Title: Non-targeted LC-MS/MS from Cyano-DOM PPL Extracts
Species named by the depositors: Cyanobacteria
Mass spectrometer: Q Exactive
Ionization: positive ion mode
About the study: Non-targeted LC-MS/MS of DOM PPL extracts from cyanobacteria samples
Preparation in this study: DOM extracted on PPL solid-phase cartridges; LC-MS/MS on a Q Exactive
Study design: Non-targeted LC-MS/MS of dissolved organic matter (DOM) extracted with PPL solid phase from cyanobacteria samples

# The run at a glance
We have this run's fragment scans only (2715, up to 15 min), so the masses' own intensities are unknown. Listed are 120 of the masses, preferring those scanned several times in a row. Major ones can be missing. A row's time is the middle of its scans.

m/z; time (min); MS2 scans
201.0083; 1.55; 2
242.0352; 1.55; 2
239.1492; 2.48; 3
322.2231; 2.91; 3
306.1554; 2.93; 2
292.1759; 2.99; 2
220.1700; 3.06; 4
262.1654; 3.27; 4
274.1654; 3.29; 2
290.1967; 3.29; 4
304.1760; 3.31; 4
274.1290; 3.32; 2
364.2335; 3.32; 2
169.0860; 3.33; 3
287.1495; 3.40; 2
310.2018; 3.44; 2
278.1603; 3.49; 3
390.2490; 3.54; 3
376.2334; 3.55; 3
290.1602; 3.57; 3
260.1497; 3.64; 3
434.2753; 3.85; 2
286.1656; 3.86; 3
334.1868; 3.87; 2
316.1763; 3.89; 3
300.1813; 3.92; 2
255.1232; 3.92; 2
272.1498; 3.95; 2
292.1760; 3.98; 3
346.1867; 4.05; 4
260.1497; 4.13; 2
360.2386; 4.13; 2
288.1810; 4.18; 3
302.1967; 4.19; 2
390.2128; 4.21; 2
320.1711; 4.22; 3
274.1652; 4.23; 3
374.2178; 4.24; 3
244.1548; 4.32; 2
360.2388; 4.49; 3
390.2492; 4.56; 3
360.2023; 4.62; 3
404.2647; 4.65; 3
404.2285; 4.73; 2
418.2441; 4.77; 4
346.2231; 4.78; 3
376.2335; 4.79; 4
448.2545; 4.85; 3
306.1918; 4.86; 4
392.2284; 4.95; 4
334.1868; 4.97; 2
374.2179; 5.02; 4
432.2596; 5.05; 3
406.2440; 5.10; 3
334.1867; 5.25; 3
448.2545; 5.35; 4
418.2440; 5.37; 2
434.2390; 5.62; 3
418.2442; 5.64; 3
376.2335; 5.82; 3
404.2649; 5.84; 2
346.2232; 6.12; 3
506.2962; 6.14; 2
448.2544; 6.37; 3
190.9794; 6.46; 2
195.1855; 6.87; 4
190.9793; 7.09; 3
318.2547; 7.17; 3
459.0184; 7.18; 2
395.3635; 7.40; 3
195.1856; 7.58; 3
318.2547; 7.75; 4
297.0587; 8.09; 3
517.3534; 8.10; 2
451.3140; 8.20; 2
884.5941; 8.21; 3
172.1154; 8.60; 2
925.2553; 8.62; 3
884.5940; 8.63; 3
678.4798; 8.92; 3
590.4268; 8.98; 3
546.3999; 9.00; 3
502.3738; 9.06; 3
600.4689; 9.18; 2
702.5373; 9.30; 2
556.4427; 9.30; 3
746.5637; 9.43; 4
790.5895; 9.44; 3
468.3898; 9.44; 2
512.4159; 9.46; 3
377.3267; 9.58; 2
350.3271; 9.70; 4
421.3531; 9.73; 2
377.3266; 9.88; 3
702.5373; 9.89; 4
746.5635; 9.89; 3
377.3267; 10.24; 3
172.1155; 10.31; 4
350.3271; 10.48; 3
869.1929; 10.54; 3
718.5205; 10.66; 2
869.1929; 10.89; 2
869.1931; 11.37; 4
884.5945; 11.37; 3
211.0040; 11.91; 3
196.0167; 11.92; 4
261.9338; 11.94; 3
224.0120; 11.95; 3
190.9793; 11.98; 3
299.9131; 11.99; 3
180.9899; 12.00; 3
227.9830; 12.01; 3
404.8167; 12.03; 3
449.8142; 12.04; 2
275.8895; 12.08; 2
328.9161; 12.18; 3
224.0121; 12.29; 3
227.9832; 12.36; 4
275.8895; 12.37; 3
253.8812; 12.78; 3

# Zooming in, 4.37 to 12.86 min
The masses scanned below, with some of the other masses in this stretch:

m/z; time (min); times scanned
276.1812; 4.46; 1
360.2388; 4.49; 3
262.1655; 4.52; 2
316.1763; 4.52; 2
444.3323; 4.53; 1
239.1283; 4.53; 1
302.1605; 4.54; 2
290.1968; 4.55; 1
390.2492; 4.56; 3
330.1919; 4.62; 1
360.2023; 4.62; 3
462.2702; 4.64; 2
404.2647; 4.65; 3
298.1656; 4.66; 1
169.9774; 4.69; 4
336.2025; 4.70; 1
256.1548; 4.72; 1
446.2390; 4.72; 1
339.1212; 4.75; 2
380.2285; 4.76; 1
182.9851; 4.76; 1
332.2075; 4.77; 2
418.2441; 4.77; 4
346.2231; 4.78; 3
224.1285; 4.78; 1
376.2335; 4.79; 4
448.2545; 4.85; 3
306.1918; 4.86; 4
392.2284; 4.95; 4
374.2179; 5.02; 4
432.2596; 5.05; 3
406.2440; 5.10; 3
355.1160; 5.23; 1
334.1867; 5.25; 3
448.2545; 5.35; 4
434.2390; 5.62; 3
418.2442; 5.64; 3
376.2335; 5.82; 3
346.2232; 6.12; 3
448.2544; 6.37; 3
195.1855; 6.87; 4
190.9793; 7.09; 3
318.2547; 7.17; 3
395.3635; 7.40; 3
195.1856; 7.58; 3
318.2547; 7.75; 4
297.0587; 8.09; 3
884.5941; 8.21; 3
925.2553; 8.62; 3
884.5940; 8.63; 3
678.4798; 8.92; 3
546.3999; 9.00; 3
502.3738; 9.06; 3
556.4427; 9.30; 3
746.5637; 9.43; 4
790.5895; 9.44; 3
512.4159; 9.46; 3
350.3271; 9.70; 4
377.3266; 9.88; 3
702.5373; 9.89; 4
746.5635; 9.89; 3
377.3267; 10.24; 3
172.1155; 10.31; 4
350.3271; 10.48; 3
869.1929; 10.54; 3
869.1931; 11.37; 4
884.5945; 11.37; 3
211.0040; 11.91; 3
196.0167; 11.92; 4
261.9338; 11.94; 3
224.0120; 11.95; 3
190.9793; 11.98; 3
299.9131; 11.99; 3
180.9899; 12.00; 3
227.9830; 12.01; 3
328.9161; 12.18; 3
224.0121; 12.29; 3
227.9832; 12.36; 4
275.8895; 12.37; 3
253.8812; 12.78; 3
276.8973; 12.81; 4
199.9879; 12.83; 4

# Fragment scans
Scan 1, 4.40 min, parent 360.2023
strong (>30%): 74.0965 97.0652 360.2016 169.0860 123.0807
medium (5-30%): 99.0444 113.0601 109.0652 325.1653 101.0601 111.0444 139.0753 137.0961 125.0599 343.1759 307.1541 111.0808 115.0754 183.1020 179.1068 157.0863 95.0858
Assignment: Composition C17H30NO7+; not identified further.
Peak formulas, by exact mass: 360.2016: C17H30NO7+ precursor | 343.1759: C17H27O7+ | 325.1653: C17H25O6+ | 307.1541: C17H23O5+ | 183.1020: C10H15O3+ | 179.1068: C11H15O2+ | 169.0860: C9H13O3+ | 157.0863: C8H13O3+ | 139.0753: C8H11O2+ | 137.0961: C9H13O+ | 125.0599: C7H9O2+ | 123.0807: C8H11O+ | 115.0754: C6H11O2+ | 113.0601: C6H9O2+ | 111.0808: C7H11O+ | 111.0444: C6H7O2+ | 109.0652: C7H9O+ | 101.0601: C5H9O2+ | 99.0444: C5H7O2+ | 97.0652: C6H9O+ | 95.0858: C7H11+

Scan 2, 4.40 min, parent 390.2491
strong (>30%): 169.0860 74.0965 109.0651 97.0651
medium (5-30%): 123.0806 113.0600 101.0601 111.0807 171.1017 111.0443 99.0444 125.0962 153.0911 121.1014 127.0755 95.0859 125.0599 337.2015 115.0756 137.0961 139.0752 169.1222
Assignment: Composition C19H36NO7+; not identified further.
Peak formulas, by exact mass: 337.2015: C19H29O5+ | 171.1017: C9H15O3+ | 169.1222: C10H17O2+ | 169.0860: C9H13O3+ | 153.0911: C9H13O2+ | 139.0752: C8H11O2+ | 137.0961: C9H13O+ | 127.0755: C7H11O2+ | 125.0962: C8H13O+ | 125.0599: C7H9O2+ | 123.0806: C8H11O+ | 121.1014: C9H13+ | 115.0756: C6H11O2+ | 113.0600: C6H9O2+ | 111.0807: C7H11O+ | 111.0443: C6H7O2+ | 109.0651: C7H9O+ | 101.0601: C5H9O2+ | 99.0444: C5H7O2+ | 97.0651: C6H9O+ | 95.0859: C7H11+

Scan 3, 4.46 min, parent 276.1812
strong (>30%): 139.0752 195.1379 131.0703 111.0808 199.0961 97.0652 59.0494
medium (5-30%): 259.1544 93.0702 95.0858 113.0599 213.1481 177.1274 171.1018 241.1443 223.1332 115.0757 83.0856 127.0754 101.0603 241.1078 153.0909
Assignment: Composition C13H26NO5+; not identified further.
Peak formulas, by exact mass: 259.1544: C13H23O5+ | 241.1443: C13H21O4+ | 223.1332: C13H19O3+ | 213.1481: C12H21O3+ | 199.0961: C10H15O4+ | 195.1379: C12H19O2+ | 177.1274: C12H17O+ | 171.1018: C9H15O3+ | 139.0752: C8H11O2+ | 131.0703: C6H11O3+ | 127.0754: C7H11O2+ | 115.0757: C6H11O2+ | 113.0599: C6H9O2+ | 111.0808: C7H11O+ | 101.0603: C5H9O2+ | 97.0652: C6H9O+ | 95.0858: C7H11+ | 93.0702: C7H9+ | 83.0856: C6H11+ | 59.0494: C3H7O+

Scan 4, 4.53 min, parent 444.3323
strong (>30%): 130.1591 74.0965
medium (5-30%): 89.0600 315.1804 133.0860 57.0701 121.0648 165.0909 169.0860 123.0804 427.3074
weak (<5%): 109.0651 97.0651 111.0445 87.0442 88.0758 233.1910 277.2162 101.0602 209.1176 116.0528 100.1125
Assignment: Composition C24H46NO6+; not identified further.
Peak formulas, by exact mass: 427.3074: C24H43O6+ | 315.1804: C16H27O6+ | 169.0860: C9H13O3+ | 165.0909: C10H13O2+ | 123.0804: C8H11O+ | 121.0648: C8H9O+ | 109.0651: C7H9O+ | 97.0651: C6H9O+ | 57.0701: C4H9+

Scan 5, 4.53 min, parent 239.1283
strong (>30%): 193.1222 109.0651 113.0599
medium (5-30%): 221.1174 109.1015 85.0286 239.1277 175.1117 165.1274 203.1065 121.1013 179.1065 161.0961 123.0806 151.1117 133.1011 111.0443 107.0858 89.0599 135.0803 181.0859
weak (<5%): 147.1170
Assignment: Composition C13H19O4+; not identified further.
Peak formulas, by exact mass: 239.1277: C13H19O4+ precursor | 221.1174: C13H17O3+ | 203.1065: C13H15O2+ | 193.1222: C12H17O2+ | 181.0859: C10H13O3+ | 179.1065: C11H15O2+ | 175.1117: C12H15O+ | 165.1274: C11H17O+ | 161.0961: C11H13O+ | 151.1117: C10H15O+ | 147.1170: C11H15+ | 135.0803: C9H11O+ | 123.0806: C8H11O+ | 121.1013: C9H13+ | 113.0599: C6H9O2+ | 111.0443: C6H7O2+ | 109.1015: C8H13+ | 109.0651: C7H9O+ | 107.0858: C8H11+ | 89.0599: C4H9O2+ | 85.0286: C4H5O2+

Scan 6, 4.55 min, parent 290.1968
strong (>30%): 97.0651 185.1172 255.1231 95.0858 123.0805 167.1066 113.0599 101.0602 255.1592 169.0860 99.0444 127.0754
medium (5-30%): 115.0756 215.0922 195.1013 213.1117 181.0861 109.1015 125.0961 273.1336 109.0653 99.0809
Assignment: C14H28NO5+; most likely C14H24O5 as [M+NH4]+. No structure assigned.
Peak formulas, by exact mass: 255.1592: C14H23O4+ | 213.1117: C11H17O4+ | 195.1013: C11H15O3+ | 185.1172: C10H17O3+ | 127.0754: C7H11O2+ | 125.0961: C8H13O+ | 123.0805: C8H11O+ | 115.0756: C6H11O2+ | 113.0599: C6H9O2+ | 109.1015: C8H13+ | 109.0653: C7H9O+ | 101.0602: C5H9O2+ | 99.0809: C6H11O+ | 99.0444: C5H7O2+ | 97.0651: C6H9O+ | 95.0858: C7H11+

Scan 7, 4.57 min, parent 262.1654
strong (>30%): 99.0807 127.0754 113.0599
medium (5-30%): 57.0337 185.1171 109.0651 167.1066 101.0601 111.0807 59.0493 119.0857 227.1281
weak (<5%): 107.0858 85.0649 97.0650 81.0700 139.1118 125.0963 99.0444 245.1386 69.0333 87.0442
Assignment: C12H24NO5+; most likely C12H20O5 as [M+NH4]+. No structure assigned.
Peak formulas, by exact mass: 227.1281: C12H19O4+ | 185.1171: C10H17O3+ | 167.1066: C10H15O2+ | 127.0754: C7H11O2+ | 119.0857: C9H11+ | 113.0599: C6H9O2+ | 111.0807: C7H11O+ | 109.0651: C7H9O+ | 107.0858: C8H11+ | 101.0601: C5H9O2+ | 99.0807: C6H11O+ | 59.0493: C3H7O+ | 57.0337: C3H5O+

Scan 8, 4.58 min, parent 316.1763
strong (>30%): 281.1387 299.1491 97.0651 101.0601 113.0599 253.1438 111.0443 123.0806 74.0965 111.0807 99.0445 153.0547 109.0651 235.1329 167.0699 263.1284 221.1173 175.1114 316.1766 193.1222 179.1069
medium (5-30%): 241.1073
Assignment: Composition C15H26NO6+; not identified further.
Peak formulas, by exact mass: 316.1766: C15H26NO6+ precursor | 299.1491: C15H23O6+ | 281.1387: C15H21O5+ | 263.1284: C15H19O4+ | 253.1438: C14H21O4+ | 241.1073: C12H17O5+ | 235.1329: C14H19O3+ | 221.1173: C13H17O3+ | 193.1222: C12H17O2+ | 179.1069: C11H15O2+ | 175.1114: C12H15O+ | 167.0699: C9H11O3+ | 153.0547: C8H9O3+ | 123.0806: C8H11O+ | 113.0599: C6H9O2+ | 111.0807: C7H11O+ | 111.0443: C6H7O2+ | 109.0651: C7H9O+ | 101.0601: C5H9O2+ | 99.0445: C5H7O2+ | 97.0651: C6H9O+

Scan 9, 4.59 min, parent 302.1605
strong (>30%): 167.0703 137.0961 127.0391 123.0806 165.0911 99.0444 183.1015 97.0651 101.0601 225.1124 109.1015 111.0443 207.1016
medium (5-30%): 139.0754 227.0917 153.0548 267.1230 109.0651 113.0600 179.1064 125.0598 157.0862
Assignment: C14H24NO6+; most likely C14H20O6 as [M+NH4]+. No structure assigned.
Peak formulas, by exact mass: 267.1230: C14H19O5+ | 227.0917: C11H15O5+ | 225.1124: C12H17O4+ | 207.1016: C12H15O3+ | 183.1015: C10H15O3+ | 179.1064: C11H15O2+ | 167.0703: C9H11O3+ | 165.0911: C10H13O2+ | 157.0862: C8H13O3+ | 153.0548: C8H9O3+ | 139.0754: C8H11O2+ | 137.0961: C9H13O+ | 127.0391: C6H7O3+ | 125.0598: C7H9O2+ | 123.0806: C8H11O+ | 113.0600: C6H9O2+ | 111.0443: C6H7O2+ | 109.1015: C8H13+ | 109.0651: C7H9O+ | 101.0601: C5H9O2+ | 99.0444: C5H7O2+ | 97.0651: C6H9O+

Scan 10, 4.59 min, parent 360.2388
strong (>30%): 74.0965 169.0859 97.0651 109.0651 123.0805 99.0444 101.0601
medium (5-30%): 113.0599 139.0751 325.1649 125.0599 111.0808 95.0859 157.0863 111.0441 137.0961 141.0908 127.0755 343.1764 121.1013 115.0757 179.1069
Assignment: Best ion formula, uncertain: C18H34NO6+.
Peak formulas, by exact mass: 179.1069: C11H15O2+ | 169.0859: C9H13O3+ | 157.0863: C8H13O3+ | 141.0908: C8H13O2+ | 139.0751: C8H11O2+ | 137.0961: C9H13O+ | 127.0755: C7H11O2+ | 125.0599: C7H9O2+ | 123.0805: C8H11O+ | 121.1013: C9H13+ | 115.0757: C6H11O2+ | 113.0599: C6H9O2+ | 111.0808: C7H11O+ | 111.0441: C6H7O2+ | 109.0651: C7H9O+ | 101.0601: C5H9O2+ | 99.0444: C5H7O2+ | 97.0651: C6H9O+ | 95.0859: C7H11+

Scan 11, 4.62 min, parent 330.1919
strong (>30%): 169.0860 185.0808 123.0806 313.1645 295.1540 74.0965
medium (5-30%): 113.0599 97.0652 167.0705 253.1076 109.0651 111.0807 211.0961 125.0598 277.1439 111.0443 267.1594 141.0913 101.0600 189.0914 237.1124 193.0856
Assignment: Composition C16H28NO6+; not identified further.
Peak formulas, by exact mass: 313.1645: C16H25O6+ | 295.1540: C16H23O5+ | 277.1439: C16H21O4+ | 267.1594: C15H23O4+ | 253.1076: C13H17O5+ | 237.1124: C13H17O4+ | 211.0961: C11H15O4+ | 185.0808: C9H13O4+ | 169.0860: C9H13O3+ | 167.0705: C9H11O3+ | 141.0913: C8H13O2+ | 125.0598: C7H9O2+ | 123.0806: C8H11O+ | 113.0599: C6H9O2+ | 111.0807: C7H11O+ | 111.0443: C6H7O2+ | 109.0651: C7H9O+ | 101.0600: C5H9O2+ | 97.0652: C6H9O+

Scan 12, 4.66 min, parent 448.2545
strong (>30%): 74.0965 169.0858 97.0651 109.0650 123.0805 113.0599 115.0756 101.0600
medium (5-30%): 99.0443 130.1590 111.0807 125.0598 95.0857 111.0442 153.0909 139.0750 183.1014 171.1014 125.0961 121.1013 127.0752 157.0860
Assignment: Best ion formula, uncertain: C19H39NNaO9+. This ion alone may not settle the call.
Peak formulas, by exact mass: 183.1014: C10H15O3+ | 171.1014: C9H15O3+ | 169.0858: C9H13O3+ | 157.0860: C8H13O3+ | 153.0909: C9H13O2+ | 139.0750: C8H11O2+ | 130.1590: C8H20N+ | 127.0752: C7H11O2+ | 125.0961: C8H13O+ | 125.0598: C7H9O2+ | 123.0805: C8H11O+ | 121.1013: C9H13+ | 115.0756: C6H11O2+ | 113.0599: C6H9O2+ | 111.0807: C7H11O+ | 111.0442: C6H7O2+ | 109.0650: C7H9O+ | 101.0600: C5H9O2+ | 99.0443: C5H7O2+ | 97.0651: C6H9O+ | 95.0857: C7H11+ | 74.0965: C4H12N+

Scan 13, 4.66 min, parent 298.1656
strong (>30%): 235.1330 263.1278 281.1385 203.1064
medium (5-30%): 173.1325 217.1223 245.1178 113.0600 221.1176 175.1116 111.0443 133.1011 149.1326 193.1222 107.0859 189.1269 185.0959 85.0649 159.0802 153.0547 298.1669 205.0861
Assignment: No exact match. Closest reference: Ambrosic acid, C=C(C(=O)O)C1CC2(C)C(=O)CCC23OC1CC3C ([M+NH4]+ 282.1700), shifted by +15.9949 (+O). So [M+NH4]+ of C15H20O5. Treat the relationship as a lead only.
Peak formulas, by exact mass: 298.1669: C15H24NO5+ precursor | 281.1385: C15H21O5+ | 263.1278: C15H19O4+ | 245.1178: C15H17O3+ | 235.1330: C14H19O3+ | 217.1223: C14H17O2+ | 203.1064: C13H15O2+ | 193.1222: C12H17O2+ | 189.1269: C13H17O+ | 185.0959: C13H13O+ | 175.1116: C12H15O+ | 173.1325: C13H17+ | 159.0802: C11H11O+ | 107.0859: C8H11+ | 85.0649: C5H9O+

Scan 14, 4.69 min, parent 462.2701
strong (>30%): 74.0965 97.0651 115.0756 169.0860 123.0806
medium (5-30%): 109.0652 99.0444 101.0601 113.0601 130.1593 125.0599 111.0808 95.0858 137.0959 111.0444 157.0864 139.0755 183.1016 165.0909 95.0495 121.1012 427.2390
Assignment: Tentative formulas, best first: C22H40NO9+ 0.76. Under C22H40NO9+: peaks explained: 183.1016 C10H15O3+, 169.0860 C9H13O3+, 165.0909 C10H13O2+, 157.0864 C8H13O3+, 139.0755 C8H11O2+, 137.0959 C9H13O+, 125.0599 C7H9O2+, 123.0806 C8H11O+, 121.1012 C9H13+, 115.0756 C6H11O2+, 113.0601 C6H9O2+, 111.0808 C7H11O+, 111.0444 C6H7O2+, 109.0652 C7H9O+, 101.0601 C5H9O2+, 99.0444 C5H7O2+, 97.0651 C6H9O+, 95.0858 C7H11+, 95.0495 C6H7O+. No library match.

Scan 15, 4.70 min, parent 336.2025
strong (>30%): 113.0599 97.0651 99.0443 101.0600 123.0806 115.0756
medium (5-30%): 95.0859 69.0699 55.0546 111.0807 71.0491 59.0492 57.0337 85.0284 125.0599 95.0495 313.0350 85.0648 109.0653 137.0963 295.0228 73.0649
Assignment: C15H30NO7+; most likely C15H26O7 as [M+NH4]+. No structure assigned.
Peak formulas, by exact mass: 137.0963: C9H13O+ | 125.0599: C7H9O2+ | 123.0806: C8H11O+ | 115.0756: C6H11O2+ | 113.0599: C6H9O2+ | 111.0807: C7H11O+ | 109.0653: C7H9O+ | 101.0600: C5H9O2+ | 99.0443: C5H7O2+ | 97.0651: C6H9O+ | 95.0859: C7H11+ | 95.0495: C6H7O+ | 85.0648: C5H9O+ | 85.0284: C4H5O2+ | 73.0649: C4H9O+ | 71.0491: C4H7O+ | 69.0699: C5H9+ | 59.0492: C3H7O+ | 57.0337: C3H5O+ | 55.0546: C4H7+

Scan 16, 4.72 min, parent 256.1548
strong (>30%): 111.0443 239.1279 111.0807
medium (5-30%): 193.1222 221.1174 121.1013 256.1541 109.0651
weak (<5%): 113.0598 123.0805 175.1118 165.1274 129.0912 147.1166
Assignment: Composition C13H22NO4+; not identified further.
Peak formulas, by exact mass: 256.1541: C13H22NO4+ precursor | 239.1279: C13H19O4+ | 221.1174: C13H17O3+ | 193.1222: C12H17O2+ | 121.1013: C9H13+ | 111.0807: C7H11O+ | 111.0443: C6H7O2+ | 109.0651: C7H9O+

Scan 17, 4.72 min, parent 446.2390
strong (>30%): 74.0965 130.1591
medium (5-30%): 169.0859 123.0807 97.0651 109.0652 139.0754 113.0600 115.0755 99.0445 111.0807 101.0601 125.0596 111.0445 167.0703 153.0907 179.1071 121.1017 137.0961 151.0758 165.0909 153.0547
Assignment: Composition C21H36NO9+; not identified further.
Peak formulas, by exact mass: 179.1071: C11H15O2+ | 169.0859: C9H13O3+ | 167.0703: C9H11O3+ | 165.0909: C10H13O2+ | 153.0907: C9H13O2+ | 153.0547: C8H9O3+ | 151.0758: C9H11O2+ | 139.0754: C8H11O2+ | 137.0961: C9H13O+ | 125.0596: C7H9O2+ | 123.0807: C8H11O+ | 121.1017: C9H13+ | 115.0755: C6H11O2+ | 113.0600: C6H9O2+ | 111.0807: C7H11O+ | 111.0445: C6H7O2+ | 109.0652: C7H9O+ | 101.0601: C5H9O2+ | 99.0445: C5H7O2+ | 97.0651: C6H9O+

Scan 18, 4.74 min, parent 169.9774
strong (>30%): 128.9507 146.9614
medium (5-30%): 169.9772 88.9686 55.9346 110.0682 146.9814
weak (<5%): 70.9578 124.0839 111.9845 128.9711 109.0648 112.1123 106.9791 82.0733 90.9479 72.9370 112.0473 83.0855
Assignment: Likely inorganic or metal-containing ion.

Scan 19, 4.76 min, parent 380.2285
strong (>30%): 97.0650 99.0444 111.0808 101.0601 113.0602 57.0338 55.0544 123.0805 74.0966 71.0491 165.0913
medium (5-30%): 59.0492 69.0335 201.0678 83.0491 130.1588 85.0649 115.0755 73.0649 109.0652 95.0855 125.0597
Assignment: Composition C17H34NO8+; not identified further.
Peak formulas, by exact mass: 165.0913: C10H13O2+ | 125.0597: C7H9O2+ | 123.0805: C8H11O+ | 115.0755: C6H11O2+ | 113.0602: C6H9O2+ | 111.0808: C7H11O+ | 109.0652: C7H9O+ | 101.0601: C5H9O2+ | 99.0444: C5H7O2+ | 97.0650: C6H9O+ | 95.0855: C7H11+ | 85.0649: C5H9O+ | 83.0491: C5H7O+ | 73.0649: C4H9O+ | 71.0491: C4H7O+ | 69.0335: C4H5O+ | 59.0492: C3H7O+ | 57.0338: C3H5O+ | 55.0544: C4H7+

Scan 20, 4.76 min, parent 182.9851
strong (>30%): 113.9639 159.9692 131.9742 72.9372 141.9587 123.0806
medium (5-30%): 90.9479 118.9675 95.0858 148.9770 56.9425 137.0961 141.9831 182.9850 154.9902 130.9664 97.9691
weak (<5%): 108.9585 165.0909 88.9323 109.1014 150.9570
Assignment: Likely inorganic or metal-containing ion.

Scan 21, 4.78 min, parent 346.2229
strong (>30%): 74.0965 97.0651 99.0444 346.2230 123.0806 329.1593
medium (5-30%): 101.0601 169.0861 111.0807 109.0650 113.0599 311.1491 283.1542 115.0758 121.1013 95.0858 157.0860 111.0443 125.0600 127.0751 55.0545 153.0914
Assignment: Best ion formula, uncertain: C17H32NO6+. This scan alone may not settle the call.
Peak formulas, by exact mass: 346.2230: C17H32NO6+ precursor | 283.1542: C15H23O5+ | 169.0861: C9H13O3+ | 157.0860: C8H13O3+ | 153.0914: C9H13O2+ | 127.0751: C7H11O2+ | 125.0600: C7H9O2+ | 123.0806: C8H11O+ | 121.1013: C9H13+ | 115.0758: C6H11O2+ | 113.0599: C6H9O2+ | 111.0807: C7H11O+ | 111.0443: C6H7O2+ | 109.0650: C7H9O+ | 101.0601: C5H9O2+ | 99.0444: C5H7O2+ | 97.0651: C6H9O+ | 95.0858: C7H11+ | 55.0545: C4H7+

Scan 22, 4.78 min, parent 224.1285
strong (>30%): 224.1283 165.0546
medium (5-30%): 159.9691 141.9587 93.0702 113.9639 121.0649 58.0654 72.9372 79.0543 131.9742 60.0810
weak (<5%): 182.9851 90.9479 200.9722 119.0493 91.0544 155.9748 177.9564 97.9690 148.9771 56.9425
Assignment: Composition C12H18NO3+; not identified further.

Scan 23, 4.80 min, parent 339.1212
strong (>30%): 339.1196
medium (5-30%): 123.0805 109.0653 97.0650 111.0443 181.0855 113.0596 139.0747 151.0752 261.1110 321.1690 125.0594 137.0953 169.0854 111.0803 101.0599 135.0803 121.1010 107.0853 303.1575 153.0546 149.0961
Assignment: C15H24KO6+; most likely C15H24O6 as [M+K]+. No structure assigned. This scan alone may not settle the call.
Peak formulas, by exact mass: 339.1196: C15H24KO6+ precursor | 181.0855: C10H13O3+ | 169.0854: C9H13O3+ | 153.0546: C8H9O3+ | 151.0752: C9H11O2+ | 149.0961: C10H13O+ | 139.0747: C8H11O2+ | 137.0953: C9H13O+ | 135.0803: C9H11O+ | 125.0594: C7H9O2+ | 123.0805: C8H11O+ | 121.1010: C9H13+ | 113.0596: C6H9O2+ | 111.0803: C7H11O+ | 111.0443: C6H7O2+ | 109.0653: C7H9O+ | 107.0853: C8H11+ | 101.0599: C5H9O2+ | 97.0650: C6H9O+

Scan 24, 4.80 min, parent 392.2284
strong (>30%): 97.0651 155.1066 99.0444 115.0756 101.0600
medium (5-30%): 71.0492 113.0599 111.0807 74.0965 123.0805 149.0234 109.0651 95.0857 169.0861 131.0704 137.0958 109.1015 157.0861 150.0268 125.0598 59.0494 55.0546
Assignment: Best ion formula, uncertain: C18H34NO8+.
Peak formulas, by exact mass: 169.0861: C9H13O3+ | 157.0861: C8H13O3+ | 155.1066: C9H15O2+ | 149.0234: C8H5O3+ | 137.0958: C9H13O+ | 131.0704: C6H11O3+ | 125.0598: C7H9O2+ | 123.0805: C8H11O+ | 115.0756: C6H11O2+ | 113.0599: C6H9O2+ | 111.0807: C7H11O+ | 109.1015: C8H13+ | 109.0651: C7H9O+ | 101.0600: C5H9O2+ | 99.0444: C5H7O2+ | 97.0651: C6H9O+ | 95.0857: C7H11+ | 71.0492: C4H7O+ | 59.0494: C3H7O+ | 55.0546: C4H7+

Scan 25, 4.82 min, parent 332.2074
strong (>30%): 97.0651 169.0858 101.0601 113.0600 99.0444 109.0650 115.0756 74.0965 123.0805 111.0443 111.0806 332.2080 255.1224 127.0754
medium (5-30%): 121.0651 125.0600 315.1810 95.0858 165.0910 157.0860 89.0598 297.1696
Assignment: Composition C16H30NO6+; not identified further. This scan alone may not settle the call.
Peak formulas, by exact mass: 332.2080: C16H30NO6+ precursor | 315.1810: C16H27O6+ | 297.1696: C16H25O5+ | 255.1224: C13H19O5+ | 169.0858: C9H13O3+ | 165.0910: C10H13O2+ | 157.0860: C8H13O3+ | 127.0754: C7H11O2+ | 125.0600: C7H9O2+ | 123.0805: C8H11O+ | 121.0651: C8H9O+ | 115.0756: C6H11O2+ | 113.0600: C6H9O2+ | 111.0806: C7H11O+ | 111.0443: C6H7O2+ | 109.0650: C7H9O+ | 101.0601: C5H9O2+ | 99.0444: C5H7O2+ | 97.0651: C6H9O+ | 95.0858: C7H11+ | 89.0598: C4H9O2+

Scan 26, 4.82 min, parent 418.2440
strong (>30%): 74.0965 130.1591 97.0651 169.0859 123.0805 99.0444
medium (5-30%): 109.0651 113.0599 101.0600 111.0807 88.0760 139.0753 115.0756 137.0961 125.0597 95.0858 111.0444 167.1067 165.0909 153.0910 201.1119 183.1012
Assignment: Best ion formula, uncertain: C20H36NO8+.
Peak formulas, by exact mass: 201.1119: C10H17O4+ | 183.1012: C10H15O3+ | 169.0859: C9H13O3+ | 167.1067: C10H15O2+ | 165.0909: C10H13O2+ | 153.0910: C9H13O2+ | 139.0753: C8H11O2+ | 137.0961: C9H13O+ | 125.0597: C7H9O2+ | 123.0805: C8H11O+ | 115.0756: C6H11O2+ | 113.0599: C6H9O2+ | 111.0807: C7H11O+ | 111.0444: C6H7O2+ | 109.0651: C7H9O+ | 101.0600: C5H9O2+ | 99.0444: C5H7O2+ | 97.0651: C6H9O+ | 95.0858: C7H11+

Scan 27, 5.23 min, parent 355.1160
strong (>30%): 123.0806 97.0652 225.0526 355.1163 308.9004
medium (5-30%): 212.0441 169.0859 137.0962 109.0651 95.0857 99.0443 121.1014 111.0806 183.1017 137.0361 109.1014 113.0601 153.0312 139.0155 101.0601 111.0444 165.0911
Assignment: By mass alone: 123.0806 C8H11O+, 121.1014 C9H13+, 113.0601 C6H9O2+, 111.0806 C7H11O+, 111.0444 C6H7O2+, 109.1014 C8H13+, 109.0651 C7H9O+, 101.0601 C5H9O2+, 99.0443 C5H7O2+, 97.0652 C6H9O+, 95.0857 C7H11+. No confident formula. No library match.

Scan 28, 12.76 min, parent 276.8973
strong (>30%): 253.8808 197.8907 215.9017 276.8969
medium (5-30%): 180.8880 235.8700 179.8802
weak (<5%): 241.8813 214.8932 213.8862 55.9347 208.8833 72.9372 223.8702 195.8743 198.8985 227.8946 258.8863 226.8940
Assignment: Likely inorganic or metal-containing ion.

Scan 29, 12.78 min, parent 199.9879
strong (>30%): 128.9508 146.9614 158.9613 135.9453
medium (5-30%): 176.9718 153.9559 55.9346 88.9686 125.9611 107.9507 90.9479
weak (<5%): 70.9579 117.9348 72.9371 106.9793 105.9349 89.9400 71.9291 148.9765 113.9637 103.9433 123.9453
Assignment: Likely inorganic or metal-containing ion.

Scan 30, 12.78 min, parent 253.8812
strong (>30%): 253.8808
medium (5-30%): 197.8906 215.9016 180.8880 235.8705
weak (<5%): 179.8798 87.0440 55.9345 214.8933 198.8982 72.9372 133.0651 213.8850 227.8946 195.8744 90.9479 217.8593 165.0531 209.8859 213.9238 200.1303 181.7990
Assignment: Likely inorganic or metal-containing ion.

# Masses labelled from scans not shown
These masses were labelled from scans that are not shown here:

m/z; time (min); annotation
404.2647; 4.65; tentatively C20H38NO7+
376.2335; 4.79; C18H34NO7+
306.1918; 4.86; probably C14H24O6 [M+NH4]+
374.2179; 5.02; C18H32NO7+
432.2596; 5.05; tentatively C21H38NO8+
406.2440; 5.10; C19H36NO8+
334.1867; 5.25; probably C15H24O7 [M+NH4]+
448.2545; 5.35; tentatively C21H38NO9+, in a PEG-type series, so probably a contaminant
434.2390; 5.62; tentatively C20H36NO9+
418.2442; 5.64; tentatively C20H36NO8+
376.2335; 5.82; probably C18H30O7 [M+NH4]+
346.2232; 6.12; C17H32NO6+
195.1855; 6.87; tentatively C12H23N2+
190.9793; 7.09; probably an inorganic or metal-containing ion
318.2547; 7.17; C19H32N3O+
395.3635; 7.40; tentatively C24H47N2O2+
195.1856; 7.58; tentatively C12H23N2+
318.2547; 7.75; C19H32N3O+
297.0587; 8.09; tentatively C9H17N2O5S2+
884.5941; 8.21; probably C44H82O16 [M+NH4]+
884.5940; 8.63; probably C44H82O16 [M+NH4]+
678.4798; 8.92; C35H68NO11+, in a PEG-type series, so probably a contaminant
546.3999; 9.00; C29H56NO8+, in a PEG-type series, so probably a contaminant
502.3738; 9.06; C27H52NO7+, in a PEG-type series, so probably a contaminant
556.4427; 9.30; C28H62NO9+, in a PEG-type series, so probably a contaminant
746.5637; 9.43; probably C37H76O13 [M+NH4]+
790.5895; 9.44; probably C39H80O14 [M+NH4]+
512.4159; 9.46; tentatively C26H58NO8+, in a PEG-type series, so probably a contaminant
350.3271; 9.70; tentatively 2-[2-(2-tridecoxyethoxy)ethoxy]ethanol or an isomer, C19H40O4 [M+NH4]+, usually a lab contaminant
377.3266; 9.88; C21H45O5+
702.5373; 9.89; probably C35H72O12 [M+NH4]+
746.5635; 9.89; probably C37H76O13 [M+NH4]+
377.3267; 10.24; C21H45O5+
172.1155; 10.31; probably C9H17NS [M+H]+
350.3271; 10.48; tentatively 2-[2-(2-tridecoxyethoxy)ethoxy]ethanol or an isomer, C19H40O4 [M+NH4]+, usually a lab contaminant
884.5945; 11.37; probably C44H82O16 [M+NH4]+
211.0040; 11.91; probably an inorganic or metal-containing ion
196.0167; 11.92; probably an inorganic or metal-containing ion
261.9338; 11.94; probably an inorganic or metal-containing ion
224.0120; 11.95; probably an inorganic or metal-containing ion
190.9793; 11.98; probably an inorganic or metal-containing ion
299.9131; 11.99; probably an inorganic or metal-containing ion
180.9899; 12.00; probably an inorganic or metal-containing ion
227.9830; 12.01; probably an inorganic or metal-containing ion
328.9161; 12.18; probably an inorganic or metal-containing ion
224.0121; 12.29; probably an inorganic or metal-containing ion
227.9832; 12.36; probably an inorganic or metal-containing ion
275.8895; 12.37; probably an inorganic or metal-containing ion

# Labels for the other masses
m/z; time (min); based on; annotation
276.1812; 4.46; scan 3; C13H26NO5+
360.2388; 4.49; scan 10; tentatively C18H34NO6+
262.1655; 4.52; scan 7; probably C12H20O5 [M+NH4]+
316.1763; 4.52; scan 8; C15H26NO6+, in a PEG-type series, so probably a contaminant
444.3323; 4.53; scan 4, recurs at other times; C24H46NO6+ (perhaps background, or a peak's tail)
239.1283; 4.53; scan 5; C13H19O4+
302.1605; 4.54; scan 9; probably C14H20O6 [M+NH4]+
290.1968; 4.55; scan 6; probably C14H24O5 [M+NH4]+
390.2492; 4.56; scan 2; C19H36NO7+
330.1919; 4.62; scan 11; C16H28NO6+
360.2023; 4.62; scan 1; C17H30NO7+, in a PEG-type series, so probably a contaminant
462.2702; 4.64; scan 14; unknown
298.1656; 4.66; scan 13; probably C15H20O5 [M+NH4]+
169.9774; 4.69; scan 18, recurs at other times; probably an inorganic or metal-containing ion (perhaps background, or a peak's tail)
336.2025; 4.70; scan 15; probably C15H26O7 [M+NH4]+
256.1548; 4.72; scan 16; C13H22NO4+
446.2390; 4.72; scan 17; C21H36NO9+
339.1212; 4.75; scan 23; probably C15H24O6 [M+K]+
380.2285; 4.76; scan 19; C17H34NO8+
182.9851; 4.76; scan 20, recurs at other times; probably an inorganic or metal-containing ion (perhaps background, or a peak's tail)
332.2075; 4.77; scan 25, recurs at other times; probably C16H30NO6+ (perhaps background, or a peak's tail)
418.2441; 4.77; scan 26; tentatively C20H36NO8+
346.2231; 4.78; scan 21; tentatively C17H32NO6+
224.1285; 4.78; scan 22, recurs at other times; probably C12H18NO3+ (perhaps background, or a peak's tail)
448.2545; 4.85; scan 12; tentatively C19H39NNaO9+, in a PEG-type series, so probably a contaminant
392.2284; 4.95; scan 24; tentatively C18H34NO8+
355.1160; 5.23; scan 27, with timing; probably [M+K]+ of the molecule that gives 334.1867 (C15H24O7)
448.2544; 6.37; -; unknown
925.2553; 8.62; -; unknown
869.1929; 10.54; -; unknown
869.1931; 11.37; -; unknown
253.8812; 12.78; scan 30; probably an inorganic or metal-containing ion
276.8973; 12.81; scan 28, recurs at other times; probably an inorganic or metal-containing ion (perhaps background, or a peak's tail)
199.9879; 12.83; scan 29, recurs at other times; probably an inorganic or metal-containing ion (perhaps background, or a peak's tail)

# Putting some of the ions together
- At 5.25 min, 2 masses probably come from one molecule, C15H24O7: 334.1867 [M+NH4]+ and 355.1160 [M+K]+.